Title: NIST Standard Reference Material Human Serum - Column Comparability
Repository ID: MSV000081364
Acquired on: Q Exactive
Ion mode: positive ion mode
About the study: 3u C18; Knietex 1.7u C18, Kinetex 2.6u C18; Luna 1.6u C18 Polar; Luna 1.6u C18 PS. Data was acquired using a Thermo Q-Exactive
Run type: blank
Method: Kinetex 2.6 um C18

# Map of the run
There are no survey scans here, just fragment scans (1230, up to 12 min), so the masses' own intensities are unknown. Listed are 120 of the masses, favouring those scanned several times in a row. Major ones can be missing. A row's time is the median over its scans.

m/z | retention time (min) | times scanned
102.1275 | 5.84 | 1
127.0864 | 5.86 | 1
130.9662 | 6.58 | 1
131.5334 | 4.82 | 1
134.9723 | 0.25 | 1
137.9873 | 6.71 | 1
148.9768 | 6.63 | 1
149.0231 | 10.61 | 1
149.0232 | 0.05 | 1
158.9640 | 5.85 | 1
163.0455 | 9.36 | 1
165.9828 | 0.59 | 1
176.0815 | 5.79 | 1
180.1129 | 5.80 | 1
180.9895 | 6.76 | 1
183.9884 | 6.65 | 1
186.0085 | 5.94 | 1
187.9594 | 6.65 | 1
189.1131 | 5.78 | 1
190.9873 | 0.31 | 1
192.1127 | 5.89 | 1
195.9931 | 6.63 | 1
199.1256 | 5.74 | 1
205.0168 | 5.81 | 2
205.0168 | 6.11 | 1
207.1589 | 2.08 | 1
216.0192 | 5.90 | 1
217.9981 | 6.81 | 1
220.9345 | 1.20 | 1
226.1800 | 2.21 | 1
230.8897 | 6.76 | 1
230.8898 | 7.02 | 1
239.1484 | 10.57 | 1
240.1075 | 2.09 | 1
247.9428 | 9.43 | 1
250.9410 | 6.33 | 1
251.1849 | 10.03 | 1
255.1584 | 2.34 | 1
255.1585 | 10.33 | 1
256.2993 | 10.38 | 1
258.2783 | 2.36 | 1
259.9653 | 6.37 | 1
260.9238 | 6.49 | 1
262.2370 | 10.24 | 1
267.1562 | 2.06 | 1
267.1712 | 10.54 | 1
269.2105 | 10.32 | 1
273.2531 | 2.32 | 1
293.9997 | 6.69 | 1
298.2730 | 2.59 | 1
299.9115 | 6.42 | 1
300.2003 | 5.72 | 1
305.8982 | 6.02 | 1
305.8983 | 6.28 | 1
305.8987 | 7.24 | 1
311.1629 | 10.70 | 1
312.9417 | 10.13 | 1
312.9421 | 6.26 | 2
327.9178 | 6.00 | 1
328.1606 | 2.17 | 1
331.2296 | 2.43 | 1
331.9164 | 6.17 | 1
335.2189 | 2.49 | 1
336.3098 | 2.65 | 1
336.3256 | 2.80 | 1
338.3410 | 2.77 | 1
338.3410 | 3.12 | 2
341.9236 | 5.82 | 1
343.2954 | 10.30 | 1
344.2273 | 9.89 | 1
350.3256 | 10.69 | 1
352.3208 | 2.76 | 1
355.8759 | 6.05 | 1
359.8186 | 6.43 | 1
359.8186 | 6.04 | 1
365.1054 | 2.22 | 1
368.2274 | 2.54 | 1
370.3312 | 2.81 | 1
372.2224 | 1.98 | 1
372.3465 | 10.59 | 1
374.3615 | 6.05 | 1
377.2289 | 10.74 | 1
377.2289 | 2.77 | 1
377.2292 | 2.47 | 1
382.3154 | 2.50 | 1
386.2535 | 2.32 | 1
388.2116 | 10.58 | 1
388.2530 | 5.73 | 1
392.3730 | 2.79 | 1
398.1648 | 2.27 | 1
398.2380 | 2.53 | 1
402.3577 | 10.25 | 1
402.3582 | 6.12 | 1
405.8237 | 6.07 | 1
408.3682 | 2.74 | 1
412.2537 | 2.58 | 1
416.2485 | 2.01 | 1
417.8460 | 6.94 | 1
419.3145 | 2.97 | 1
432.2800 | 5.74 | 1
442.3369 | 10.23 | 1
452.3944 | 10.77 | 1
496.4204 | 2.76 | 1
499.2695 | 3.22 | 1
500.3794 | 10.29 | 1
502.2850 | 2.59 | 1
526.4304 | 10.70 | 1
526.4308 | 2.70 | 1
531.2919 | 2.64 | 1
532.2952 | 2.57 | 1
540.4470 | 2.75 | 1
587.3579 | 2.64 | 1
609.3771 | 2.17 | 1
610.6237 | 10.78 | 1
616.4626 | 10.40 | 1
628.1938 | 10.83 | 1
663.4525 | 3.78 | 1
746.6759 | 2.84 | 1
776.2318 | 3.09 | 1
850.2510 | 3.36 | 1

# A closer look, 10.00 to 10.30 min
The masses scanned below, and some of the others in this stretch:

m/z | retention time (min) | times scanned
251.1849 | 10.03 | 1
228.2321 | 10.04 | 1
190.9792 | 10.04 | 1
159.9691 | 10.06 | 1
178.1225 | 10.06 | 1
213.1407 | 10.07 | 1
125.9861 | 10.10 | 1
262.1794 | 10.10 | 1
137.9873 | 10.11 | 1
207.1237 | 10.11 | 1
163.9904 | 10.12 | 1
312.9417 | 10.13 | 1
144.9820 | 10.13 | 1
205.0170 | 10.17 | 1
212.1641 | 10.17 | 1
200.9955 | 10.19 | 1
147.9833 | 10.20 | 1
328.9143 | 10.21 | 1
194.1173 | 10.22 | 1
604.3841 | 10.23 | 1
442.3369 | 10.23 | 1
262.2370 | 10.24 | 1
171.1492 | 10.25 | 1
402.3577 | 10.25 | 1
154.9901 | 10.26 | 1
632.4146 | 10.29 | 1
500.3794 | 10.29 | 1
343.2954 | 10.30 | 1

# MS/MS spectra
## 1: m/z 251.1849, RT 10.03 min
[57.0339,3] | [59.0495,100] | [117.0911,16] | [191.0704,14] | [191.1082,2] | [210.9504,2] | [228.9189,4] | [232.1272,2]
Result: [M+H]+ of C12H26O5; a weak lead is Tetrapropylene glycol, CC(O)COC(C)COC(C)COC(C)CO or something close to it. Confidence 0.51. Class: Organooxygen compounds.
Structure candidates for C12H26O5 [M+H]+, most likely first: Tetrapropylene glycol, CC(O)COC(C)COC(C)COC(C)CO: 32% | CC(O)COCC(C)OC(C)COCC(C)O: 7% | 1-[2-[2-(2-hydroxypropoxy)propoxy]propoxy]propan-2-ol, CC(O)COCC(C)OCC(C)OCC(C)O: 6% | 3-[3-[3-(3-hydroxypropoxy)propoxy]propoxy]propan-1-ol, OCCCOCCCOCCCOCCCO: 4% | something else: 51%
Assigned peaks: 117.0911: C6H13O2+ | 59.0495: C3H7O+

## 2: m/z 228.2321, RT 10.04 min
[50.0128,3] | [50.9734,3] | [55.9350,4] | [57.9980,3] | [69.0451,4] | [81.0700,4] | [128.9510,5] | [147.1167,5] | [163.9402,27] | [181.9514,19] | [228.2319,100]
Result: Likely inorganic or metal-containing ion. Confidence 0.80.

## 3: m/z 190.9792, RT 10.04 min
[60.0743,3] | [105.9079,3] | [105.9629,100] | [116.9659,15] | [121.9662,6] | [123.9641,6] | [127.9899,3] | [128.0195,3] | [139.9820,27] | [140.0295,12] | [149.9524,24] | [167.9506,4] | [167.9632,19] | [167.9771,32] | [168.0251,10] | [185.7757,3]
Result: Likely inorganic or metal-containing ion. Confidence 0.80.

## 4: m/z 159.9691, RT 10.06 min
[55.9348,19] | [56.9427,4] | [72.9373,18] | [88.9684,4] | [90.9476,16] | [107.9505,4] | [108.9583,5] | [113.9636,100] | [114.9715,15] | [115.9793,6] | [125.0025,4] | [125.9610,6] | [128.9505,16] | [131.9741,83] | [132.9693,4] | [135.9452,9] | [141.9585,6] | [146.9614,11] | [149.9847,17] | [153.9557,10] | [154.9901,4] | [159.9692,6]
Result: Likely inorganic or metal-containing ion. Confidence 0.80.

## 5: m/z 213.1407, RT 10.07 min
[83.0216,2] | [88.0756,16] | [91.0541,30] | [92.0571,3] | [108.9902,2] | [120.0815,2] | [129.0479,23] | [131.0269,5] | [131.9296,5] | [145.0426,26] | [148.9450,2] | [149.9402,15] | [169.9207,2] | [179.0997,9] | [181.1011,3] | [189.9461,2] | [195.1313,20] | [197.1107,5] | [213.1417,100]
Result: Mass differences fit H2O to 195.1313.

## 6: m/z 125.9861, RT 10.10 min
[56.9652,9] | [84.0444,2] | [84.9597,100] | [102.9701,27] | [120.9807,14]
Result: Probably not a sample metabolite as such: calcium adduct ion, CaC3H4NO2+. Confidence 0.65.

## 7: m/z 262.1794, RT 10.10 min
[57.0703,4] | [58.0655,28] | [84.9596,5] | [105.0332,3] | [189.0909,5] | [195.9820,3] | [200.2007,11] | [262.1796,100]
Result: Tentative composition C16H24NO2+. Confidence 0.80.
Assigned peaks: 262.1796: C16H24NO2+ precursor | 189.0909: C12H13O2+ (C4H11N lost) | 105.0332: C7H5O+ | 58.0655: C3H8N+ | 57.0703: C4H9+

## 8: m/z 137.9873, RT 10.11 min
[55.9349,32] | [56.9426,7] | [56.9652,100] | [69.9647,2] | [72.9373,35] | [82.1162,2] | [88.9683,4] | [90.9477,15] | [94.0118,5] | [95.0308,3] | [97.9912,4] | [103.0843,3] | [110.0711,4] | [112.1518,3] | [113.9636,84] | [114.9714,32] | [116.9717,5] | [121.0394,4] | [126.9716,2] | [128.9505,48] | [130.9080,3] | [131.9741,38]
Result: Likely inorganic or metal-containing ion. Confidence 0.80.

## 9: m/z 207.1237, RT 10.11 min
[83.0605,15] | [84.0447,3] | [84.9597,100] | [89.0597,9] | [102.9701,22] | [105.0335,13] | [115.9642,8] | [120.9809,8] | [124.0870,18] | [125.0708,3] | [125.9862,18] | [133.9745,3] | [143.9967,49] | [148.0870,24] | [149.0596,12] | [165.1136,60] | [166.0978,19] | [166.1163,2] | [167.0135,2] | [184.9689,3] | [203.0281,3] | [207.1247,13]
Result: Tentative composition C10H15N4O+. The call may need more than this one scan. Much of the strong signal is not assigned to this ion.

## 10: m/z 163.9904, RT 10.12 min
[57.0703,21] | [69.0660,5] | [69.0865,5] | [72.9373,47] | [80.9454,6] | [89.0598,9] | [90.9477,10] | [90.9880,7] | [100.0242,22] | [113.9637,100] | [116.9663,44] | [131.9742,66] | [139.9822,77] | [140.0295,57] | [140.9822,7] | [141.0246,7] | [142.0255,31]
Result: Likely inorganic or metal-containing ion. Confidence 0.80.

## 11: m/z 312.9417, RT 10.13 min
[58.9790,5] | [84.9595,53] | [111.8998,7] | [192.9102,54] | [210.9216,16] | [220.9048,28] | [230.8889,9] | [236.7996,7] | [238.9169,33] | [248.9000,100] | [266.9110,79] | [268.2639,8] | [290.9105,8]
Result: Likely inorganic or metal-containing ion. Confidence 0.80.

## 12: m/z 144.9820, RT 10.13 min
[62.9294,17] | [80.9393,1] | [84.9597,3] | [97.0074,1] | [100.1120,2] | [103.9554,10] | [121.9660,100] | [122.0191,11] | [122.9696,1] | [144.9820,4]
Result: Likely inorganic or metal-containing ion. Confidence 0.80.

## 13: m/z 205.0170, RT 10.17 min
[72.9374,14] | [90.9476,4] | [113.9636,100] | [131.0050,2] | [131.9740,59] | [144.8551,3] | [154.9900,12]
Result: Likely inorganic or metal-containing ion. Confidence 0.80.

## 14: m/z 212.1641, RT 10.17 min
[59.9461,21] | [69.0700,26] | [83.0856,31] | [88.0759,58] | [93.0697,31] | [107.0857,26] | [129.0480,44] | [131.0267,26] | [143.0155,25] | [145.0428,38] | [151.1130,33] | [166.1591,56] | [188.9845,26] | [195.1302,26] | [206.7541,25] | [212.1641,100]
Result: Likely formula C12H21NO2 ([M+H]+, ion C12H22NO2+).

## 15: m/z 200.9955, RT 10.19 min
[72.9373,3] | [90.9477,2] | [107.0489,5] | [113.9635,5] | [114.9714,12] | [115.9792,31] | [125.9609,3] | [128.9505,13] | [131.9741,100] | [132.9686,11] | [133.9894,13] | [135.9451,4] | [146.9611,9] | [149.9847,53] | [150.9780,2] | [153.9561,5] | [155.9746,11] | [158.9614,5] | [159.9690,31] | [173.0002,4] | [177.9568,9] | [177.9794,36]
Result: Likely inorganic or metal-containing ion. Confidence 0.80.

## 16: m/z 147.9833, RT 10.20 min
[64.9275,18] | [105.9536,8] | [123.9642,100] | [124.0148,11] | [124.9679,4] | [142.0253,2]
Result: Likely inorganic or metal-containing ion. Confidence 0.80.

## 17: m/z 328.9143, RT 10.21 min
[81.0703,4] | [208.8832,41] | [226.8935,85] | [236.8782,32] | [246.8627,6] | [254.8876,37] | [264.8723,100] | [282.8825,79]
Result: Likely inorganic or metal-containing ion. Confidence 0.80.

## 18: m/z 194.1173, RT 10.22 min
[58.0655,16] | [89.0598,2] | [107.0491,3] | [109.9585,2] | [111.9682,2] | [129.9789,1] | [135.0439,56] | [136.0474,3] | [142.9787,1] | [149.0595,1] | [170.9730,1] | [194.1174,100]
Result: [M]+ of C11H16NO2; a weak lead is (4-carboxyphenyl)methyl-trimethylazanium, C[N+](C)(C)Cc1ccc(C(=O)O)cc1 or something close to it. Confidence 0.52.
Structure candidates for C11H16NO2 [M]+, most likely first: (4-carboxyphenyl)methyl-trimethylazanium, C[N+](C)(C)Cc1ccc(C(=O)O)cc1: 44% | (3-carboxyphenyl)methyl-trimethylazanium, C[N+](C)(C)Cc1cccc(C(=O)O)c1: 6% | something else: 50%
Assigned peaks: 194.1174: C11H16NO2+ precursor | 135.0439: C8H7O2+ (C3H9N lost) | 107.0491: C7H7O+ (C4H9NO lost) | 58.0655: C3H8N+

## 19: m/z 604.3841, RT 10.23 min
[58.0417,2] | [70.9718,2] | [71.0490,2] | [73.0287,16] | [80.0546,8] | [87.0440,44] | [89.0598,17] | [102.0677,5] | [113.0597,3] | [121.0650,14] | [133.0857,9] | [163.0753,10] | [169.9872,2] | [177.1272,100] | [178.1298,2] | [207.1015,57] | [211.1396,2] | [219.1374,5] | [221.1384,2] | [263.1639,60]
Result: [M+NH4]+ of C34H50O8: Cc1cc(CCC(=O)OCCOCCOCCOC(=O)CCc2cc(C)c(O)c(C(C)(C)C)c2)cc(C(C)(C)C)c1O, or an isomer much like it. Confidence 0.92. Class: Benzene and substituted derivatives.
Structure candidates for C34H50O8 [M+NH4]+, most likely first: Cc1cc(CCC(=O)OCCOCCOCCOC(=O)CCc2cc(C)c(O)c(C(C)(C)C)c2)cc(C(C)(C)C)c1O: 42% | something else: 58%
Assigned peaks: 263.1639: C16H23O3+ | 219.1374: C14H19O2+ | 207.1015: C12H15O3+ | 177.1272: C12H17O+ | 163.0753: C10H11O2+ | 121.0650: C8H9O+ | 87.0440: C4H7O2+ | 73.0287: C3H5O2+

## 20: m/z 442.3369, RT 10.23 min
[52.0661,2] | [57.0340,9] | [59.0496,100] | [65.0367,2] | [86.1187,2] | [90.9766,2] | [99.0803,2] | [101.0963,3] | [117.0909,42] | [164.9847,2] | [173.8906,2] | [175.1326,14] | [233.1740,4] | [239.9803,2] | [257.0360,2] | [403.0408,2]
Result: [M+NH4]+ of C21H44O8: PPG (7), CC(O)COC(C)COC(C)COC(C)COC(C)COC(C)COC(C)CO, or an isomer much like it. Confidence 0.96. Class: Organooxygen compounds.
Structure candidates for C21H44O8 [M+NH4]+, most likely first: PPG (7), CC(O)COC(C)COC(C)COC(C)COC(C)COC(C)COC(C)CO: 46% | CC(O)COCC(C)OCC(C)OCC(C)OCC(C)OCC(C)OCC(C)O: 3% | something else: 51%
Assigned peaks: 175.1326: C9H19O3+ | 117.0909: C6H13O2+ | 59.0496: C3H7O+ | 57.0340: C3H5O+

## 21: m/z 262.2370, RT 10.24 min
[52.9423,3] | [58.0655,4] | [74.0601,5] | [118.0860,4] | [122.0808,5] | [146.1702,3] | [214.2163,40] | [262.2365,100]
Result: [M+H]+ of C14H31NO3; a weak lead is N,N-bis(2-hydroxyethyl)decan-1-amine oxide, CCCCCCCCCC[N+]([O-])(CCO)CCO or something close to it. Confidence 0.51.
Structure candidates for C14H31NO3 [M+H]+, most likely first: N,N-bis(2-hydroxyethyl)decan-1-amine oxide, CCCCCCCCCC[N+]([O-])(CCO)CCO: 37% | something else: 63%
Assigned peaks: 262.2365: C14H32NO3+ precursor | 214.2163: C13H28NO+ (CH4O2 lost) | 122.0808: C4H12NO3+ | 118.0860: C5H12NO2+ | 74.0601: C3H8NO+ | 58.0655: C3H8N+

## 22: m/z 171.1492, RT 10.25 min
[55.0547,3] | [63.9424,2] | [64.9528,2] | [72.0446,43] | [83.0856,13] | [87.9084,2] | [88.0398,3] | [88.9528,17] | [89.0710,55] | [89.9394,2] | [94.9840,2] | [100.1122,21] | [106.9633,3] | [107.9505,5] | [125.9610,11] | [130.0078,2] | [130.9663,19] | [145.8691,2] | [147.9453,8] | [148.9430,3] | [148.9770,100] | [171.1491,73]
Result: Tentative composition C9H19N2O+.

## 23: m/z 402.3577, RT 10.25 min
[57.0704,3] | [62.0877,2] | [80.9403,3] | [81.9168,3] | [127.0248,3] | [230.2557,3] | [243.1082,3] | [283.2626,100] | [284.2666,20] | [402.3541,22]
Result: Tentative composition C23H48NO4+. Confidence 0.52.
Assigned peaks: 402.3541: C23H48NO4+ precursor | 283.2626: C18H35O2+

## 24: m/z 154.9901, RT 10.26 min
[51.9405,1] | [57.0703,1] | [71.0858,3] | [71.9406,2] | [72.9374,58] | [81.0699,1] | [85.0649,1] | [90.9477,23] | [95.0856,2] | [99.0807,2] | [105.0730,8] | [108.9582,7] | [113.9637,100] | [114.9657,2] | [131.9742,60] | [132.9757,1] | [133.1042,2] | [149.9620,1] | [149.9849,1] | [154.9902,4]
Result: Likely inorganic or metal-containing ion. Confidence 0.80.

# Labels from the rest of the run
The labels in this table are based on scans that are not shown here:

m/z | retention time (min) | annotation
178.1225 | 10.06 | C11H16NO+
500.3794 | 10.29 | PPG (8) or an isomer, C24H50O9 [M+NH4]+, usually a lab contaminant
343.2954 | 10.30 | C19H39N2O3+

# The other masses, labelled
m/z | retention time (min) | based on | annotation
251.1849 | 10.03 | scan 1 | tentatively Tetrapropylene glycol or an isomer, C12H26O5 [M+H]+, usually a lab contaminant
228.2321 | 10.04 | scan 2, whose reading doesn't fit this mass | unassigned
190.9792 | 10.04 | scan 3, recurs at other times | probably an inorganic or metal-containing ion (perhaps background, or a peak's tail)
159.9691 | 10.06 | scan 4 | probably an inorganic or metal-containing ion
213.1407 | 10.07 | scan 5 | unassigned
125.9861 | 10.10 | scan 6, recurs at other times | probably a calcium adduct ion (perhaps background, or a peak's tail)
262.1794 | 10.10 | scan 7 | tentatively C16H24NO2+
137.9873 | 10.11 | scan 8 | probably an inorganic or metal-containing ion
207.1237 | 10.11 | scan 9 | tentatively C10H15N4O+ (the spectrum may be mixed)
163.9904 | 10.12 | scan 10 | probably an inorganic or metal-containing ion
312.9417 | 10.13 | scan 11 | probably an inorganic or metal-containing ion
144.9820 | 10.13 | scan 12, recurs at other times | probably an inorganic or metal-containing ion (perhaps background, or a peak's tail)
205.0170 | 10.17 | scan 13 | probably an inorganic or metal-containing ion
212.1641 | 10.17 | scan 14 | probably C12H21NO2 [M+H]+
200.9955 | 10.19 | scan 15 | probably an inorganic or metal-containing ion
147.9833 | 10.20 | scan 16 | probably an inorganic or metal-containing ion
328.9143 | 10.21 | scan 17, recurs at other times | probably an inorganic or metal-containing ion (perhaps background, or a peak's tail)
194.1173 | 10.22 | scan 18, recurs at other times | tentatively (4-carboxyphenyl)methyl-trimethylazanium or an isomer, C11H16NO2 [M]+, usually a lab contaminant (perhaps background, or a peak's tail)
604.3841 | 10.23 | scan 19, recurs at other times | Cc1cc(CCC(=O)OCCOCCOCCOC(=O)CCc2cc(C)c(O)c(C(C)(C)C)c2)cc(C(C)(C)C)c1O or an isomer, C34H50O8 [M+NH4]+, usually a lab contaminant (perhaps background, or a peak's tail)
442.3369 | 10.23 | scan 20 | PPG (7) or an isomer, C21H44O8 [M+NH4]+, usually a lab contaminant
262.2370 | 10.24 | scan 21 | tentatively N,N-bis(2-hydroxyethyl)decan-1-amine oxide or an isomer, C14H31NO3 [M+H]+, usually a lab contaminant
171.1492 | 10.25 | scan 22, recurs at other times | tentatively C9H19N2O+ (perhaps background, or a peak's tail)
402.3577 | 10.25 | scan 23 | tentatively C23H48NO4+
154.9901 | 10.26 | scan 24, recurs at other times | probably an inorganic or metal-containing ion (perhaps background, or a peak's tail)
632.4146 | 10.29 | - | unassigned